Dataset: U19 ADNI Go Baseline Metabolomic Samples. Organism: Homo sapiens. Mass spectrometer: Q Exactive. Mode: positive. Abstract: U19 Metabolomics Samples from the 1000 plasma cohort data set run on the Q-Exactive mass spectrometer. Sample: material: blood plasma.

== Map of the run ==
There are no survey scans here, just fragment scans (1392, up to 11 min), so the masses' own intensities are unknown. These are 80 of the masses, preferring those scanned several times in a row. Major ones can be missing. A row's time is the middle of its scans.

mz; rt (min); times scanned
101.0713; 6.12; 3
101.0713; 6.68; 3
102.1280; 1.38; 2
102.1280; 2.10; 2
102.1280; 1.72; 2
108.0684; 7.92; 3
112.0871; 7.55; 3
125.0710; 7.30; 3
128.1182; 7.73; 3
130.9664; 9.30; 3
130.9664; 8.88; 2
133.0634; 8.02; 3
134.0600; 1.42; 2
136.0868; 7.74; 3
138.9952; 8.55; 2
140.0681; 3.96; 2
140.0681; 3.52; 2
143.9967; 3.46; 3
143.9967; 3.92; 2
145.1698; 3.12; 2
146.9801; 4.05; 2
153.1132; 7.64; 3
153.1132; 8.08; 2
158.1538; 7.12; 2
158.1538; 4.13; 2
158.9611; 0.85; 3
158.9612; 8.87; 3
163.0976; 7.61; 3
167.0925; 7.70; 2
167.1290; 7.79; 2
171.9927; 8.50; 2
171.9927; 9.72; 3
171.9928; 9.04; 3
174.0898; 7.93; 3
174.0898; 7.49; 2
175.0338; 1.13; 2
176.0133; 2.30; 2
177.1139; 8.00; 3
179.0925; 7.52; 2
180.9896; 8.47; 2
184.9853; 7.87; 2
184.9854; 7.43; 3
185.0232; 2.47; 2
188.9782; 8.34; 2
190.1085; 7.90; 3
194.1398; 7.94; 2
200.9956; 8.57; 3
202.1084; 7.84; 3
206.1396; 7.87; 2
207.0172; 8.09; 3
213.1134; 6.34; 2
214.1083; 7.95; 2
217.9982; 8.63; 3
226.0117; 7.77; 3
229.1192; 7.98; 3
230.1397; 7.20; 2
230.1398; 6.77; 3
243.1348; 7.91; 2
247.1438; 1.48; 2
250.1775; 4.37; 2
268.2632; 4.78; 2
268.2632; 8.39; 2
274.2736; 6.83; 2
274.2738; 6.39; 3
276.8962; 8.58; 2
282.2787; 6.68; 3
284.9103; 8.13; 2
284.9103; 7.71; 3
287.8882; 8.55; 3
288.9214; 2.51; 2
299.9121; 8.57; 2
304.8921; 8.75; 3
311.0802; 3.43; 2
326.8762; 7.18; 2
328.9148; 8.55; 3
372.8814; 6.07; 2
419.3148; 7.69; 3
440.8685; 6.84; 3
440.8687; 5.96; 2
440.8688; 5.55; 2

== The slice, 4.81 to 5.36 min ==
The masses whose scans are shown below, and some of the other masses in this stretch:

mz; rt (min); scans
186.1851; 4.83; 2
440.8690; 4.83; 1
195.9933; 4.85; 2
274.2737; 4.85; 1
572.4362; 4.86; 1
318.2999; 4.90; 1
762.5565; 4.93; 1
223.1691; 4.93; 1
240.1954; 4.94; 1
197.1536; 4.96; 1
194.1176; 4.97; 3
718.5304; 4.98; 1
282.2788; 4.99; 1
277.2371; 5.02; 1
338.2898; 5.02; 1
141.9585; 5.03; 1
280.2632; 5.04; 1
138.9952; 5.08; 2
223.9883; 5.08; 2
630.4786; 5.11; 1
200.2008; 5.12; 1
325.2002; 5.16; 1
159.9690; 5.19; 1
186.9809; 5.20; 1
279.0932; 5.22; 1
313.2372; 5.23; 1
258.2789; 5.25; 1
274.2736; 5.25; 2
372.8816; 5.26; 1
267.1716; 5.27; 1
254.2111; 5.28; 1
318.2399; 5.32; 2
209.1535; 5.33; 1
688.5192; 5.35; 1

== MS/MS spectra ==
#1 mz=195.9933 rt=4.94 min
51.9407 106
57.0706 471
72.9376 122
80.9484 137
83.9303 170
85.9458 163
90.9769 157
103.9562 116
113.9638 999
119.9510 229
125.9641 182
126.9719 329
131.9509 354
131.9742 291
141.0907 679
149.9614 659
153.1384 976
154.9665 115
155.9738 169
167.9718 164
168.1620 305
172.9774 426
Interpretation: Likely inorganic or metal-containing ion. (p = 0.80)

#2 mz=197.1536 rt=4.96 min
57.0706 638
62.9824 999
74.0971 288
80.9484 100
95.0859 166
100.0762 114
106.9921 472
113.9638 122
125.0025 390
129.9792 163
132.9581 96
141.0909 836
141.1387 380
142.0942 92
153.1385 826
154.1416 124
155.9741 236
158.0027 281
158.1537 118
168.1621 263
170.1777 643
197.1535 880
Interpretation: Ion formula probably C12H21O2+. Much of the strong signal is not assigned to this ion.

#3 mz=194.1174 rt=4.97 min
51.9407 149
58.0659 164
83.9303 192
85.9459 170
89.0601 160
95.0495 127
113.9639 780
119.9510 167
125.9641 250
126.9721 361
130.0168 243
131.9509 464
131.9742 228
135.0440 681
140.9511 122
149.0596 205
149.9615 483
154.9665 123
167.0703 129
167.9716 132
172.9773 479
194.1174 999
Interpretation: Ion formula probably C11H16NO2+. A better scan would help confirm this. Much of the strong signal is not assigned to this ion.

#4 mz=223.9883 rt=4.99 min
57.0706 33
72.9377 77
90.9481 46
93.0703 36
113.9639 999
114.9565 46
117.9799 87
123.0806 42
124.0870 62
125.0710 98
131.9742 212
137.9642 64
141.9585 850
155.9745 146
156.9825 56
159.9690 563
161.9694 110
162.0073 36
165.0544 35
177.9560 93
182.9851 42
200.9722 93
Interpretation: Likely inorganic or metal-containing ion. (p = 0.80)

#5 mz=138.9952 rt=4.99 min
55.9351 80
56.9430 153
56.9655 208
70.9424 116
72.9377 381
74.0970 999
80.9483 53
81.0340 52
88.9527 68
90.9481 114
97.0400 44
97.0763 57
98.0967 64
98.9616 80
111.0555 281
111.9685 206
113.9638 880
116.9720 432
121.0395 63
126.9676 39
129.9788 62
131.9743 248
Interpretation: Likely inorganic or metal-containing ion. (p = 0.80)

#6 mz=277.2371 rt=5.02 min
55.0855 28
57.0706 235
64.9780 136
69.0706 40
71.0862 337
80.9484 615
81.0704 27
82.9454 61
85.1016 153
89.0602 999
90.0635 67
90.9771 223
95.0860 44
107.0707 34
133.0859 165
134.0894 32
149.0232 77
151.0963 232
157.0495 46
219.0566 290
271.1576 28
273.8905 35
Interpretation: Tentatively 2-[2-(2-nonoxyethoxy)ethoxy]ethanol, CCCCCCCCCOCCOCCOCCO (C15H32O4, [M+H]+). (p = 0.70). Likely class: Organooxygen compounds.
Ranked candidates for C15H32O4 [M+H]+:
0.70 2-[2-(2-nonoxyethoxy)ethoxy]ethanol, CCCCCCCCCOCCOCCOCCO
0.30 other
Fragment ions:
m/z 151.0963 C6H15O4+
m/z 95.0860 C7H11+
m/z 85.1016 C6H13+
m/z 71.0862 C5H11+
m/z 69.0706 C5H9+
m/z 57.0706 C4H9+

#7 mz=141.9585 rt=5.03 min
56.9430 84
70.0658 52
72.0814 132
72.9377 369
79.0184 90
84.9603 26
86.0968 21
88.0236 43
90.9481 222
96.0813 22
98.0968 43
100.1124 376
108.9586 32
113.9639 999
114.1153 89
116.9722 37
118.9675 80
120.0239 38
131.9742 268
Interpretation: Likely inorganic or metal-containing ion. (p = 0.80)

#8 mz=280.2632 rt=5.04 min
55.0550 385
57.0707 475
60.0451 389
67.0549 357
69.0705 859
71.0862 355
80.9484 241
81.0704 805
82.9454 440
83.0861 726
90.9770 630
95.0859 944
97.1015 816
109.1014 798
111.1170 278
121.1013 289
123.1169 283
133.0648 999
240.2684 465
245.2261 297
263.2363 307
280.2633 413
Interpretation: Composition C18H34NO+; not identified further. (p = 1.00).
Fragment ions:
m/z 280.2633 precursor
m/z 263.2363 C18H31O+ (NH3 lost)
m/z 245.2261 C18H29+ (H2O + NH3 lost)
m/z 123.1169 C9H15+
m/z 121.1013 C9H13+
m/z 111.1170 C8H15+
m/z 109.1014 C8H13+
m/z 97.1015 C7H13+
m/z 95.0859 C7H11+
m/z 83.0861 C6H11+
m/z 81.0704 C6H9+
m/z 71.0862 C5H11+
m/z 69.0705 C5H9+
m/z 67.0549 C5H7+
m/z 60.0451 C2H6NO+
m/z 57.0707 C4H9+
m/z 55.0550 C4H7+

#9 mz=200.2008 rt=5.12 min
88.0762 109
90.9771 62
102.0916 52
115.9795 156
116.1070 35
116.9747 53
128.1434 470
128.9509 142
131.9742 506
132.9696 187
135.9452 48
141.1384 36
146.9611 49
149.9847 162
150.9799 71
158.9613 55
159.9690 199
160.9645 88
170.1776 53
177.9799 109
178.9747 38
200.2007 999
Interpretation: Composition C12H26NO+; not identified further. A better scan would help confirm this.

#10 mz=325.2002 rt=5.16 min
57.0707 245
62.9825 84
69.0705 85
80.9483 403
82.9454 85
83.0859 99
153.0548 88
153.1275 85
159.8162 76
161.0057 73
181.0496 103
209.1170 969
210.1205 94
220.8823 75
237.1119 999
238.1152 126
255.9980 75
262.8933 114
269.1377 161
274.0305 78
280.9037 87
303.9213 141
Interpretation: Ion C18H29O5+, likely [M+H]+ of C18H28O5; structure open. A better scan would help confirm this. (p = 0.78).
Fragment ions:
m/z 269.1377 C14H21O5+ (C4H8 lost)
m/z 237.1119 C13H17O4+ (C5H12O lost)
m/z 209.1170 C12H17O3+
m/z 181.0496 C9H9O4+
m/z 153.1275 C10H17O+
m/z 153.0548 C8H9O3+
m/z 83.0859 C6H11+
m/z 69.0705 C5H9+
m/z 57.0707 C4H9+

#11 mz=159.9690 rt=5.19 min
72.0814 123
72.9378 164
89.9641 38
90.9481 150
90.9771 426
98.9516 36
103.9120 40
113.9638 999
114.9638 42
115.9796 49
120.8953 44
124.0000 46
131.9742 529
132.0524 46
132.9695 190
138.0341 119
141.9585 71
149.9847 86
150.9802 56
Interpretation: Likely inorganic or metal-containing ion. (p = 0.80)

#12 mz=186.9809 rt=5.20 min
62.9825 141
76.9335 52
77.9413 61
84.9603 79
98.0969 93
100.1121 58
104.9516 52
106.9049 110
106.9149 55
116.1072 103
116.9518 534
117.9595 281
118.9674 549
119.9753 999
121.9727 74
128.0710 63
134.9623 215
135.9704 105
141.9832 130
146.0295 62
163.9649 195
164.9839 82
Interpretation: Likely inorganic or metal-containing ion. (p = 0.80)

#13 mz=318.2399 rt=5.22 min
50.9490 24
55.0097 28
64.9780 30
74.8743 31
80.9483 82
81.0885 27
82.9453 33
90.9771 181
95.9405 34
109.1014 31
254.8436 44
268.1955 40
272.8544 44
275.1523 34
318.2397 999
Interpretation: Composition C18H33NNaO2+; not identified further. This ion alone may not settle the call.

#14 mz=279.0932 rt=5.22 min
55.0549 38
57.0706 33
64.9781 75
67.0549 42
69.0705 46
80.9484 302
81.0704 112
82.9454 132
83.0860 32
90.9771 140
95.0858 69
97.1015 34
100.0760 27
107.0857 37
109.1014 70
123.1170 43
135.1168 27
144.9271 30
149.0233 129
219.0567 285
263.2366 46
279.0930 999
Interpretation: Composition C18H16OP+; not identified further.

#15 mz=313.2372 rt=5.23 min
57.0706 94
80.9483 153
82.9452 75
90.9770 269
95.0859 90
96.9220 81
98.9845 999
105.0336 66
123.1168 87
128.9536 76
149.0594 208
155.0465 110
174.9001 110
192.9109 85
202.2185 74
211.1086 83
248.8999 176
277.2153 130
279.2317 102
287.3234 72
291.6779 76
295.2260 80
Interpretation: Ion C18H33O4+, likely [M+H]+ of C18H32O4; structure open. Much of the strong signal is not assigned to this ion.

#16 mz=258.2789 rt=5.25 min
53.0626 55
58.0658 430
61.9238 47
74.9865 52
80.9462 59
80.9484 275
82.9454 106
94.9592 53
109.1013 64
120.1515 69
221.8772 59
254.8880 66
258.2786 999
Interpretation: Ion formula probably C16H36NO+.

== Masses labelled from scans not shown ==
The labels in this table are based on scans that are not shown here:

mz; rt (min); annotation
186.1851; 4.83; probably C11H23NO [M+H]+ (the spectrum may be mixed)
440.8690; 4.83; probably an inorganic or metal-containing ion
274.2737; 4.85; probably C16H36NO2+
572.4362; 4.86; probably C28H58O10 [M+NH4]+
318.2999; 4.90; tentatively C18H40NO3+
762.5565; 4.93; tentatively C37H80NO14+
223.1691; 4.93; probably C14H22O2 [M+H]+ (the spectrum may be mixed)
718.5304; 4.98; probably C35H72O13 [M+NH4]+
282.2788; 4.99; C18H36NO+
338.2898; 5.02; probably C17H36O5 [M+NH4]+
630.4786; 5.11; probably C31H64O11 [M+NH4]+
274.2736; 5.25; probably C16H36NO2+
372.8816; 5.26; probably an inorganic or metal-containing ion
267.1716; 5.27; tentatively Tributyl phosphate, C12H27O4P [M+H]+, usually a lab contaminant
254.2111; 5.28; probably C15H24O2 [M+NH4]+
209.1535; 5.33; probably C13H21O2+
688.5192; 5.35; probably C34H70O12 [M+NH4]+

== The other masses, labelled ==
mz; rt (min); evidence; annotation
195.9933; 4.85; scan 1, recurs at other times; probably an inorganic or metal-containing ion (perhaps background, or a peak's tail)
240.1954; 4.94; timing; probably [M+NH4]+ of the molecule that gives 223.1691 (C14H22O2)
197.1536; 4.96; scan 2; tentatively C12H21O2+ (the spectrum may be mixed)
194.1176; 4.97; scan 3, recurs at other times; tentatively C11H16NO2+ (the spectrum may be mixed) (perhaps background, or a peak's tail)
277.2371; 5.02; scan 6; tentatively 2-[2-(2-nonoxyethoxy)ethoxy]ethanol, C15H32O4 [M+H]+, usually a lab contaminant
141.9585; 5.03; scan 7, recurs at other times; probably an inorganic or metal-containing ion (perhaps background, or a peak's tail)
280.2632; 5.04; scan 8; C18H34NO+
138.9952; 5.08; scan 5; probably an inorganic or metal-containing ion
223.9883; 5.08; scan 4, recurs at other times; probably an inorganic or metal-containing ion (perhaps background, or a peak's tail)
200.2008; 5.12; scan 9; probably C12H26NO+
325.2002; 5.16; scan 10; probably C18H28O5 [M+H]+
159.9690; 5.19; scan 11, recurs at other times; probably an inorganic or metal-containing ion (perhaps background, or a peak's tail)
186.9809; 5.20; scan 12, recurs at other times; probably an inorganic or metal-containing ion (perhaps background, or a peak's tail)
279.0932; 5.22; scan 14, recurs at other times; probably C18H16OP+ (perhaps background, or a peak's tail)
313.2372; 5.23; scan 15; probably C18H32O4 [M+H]+ (the spectrum may be mixed)
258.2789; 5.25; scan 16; tentatively C16H36NO+
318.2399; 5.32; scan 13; probably C18H33NNaO2+

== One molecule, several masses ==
- At 4.93 min, 2 masses probably come from one molecule, C14H22O2: 223.1691 [M+H]+ and 240.1954 [M+NH4]+.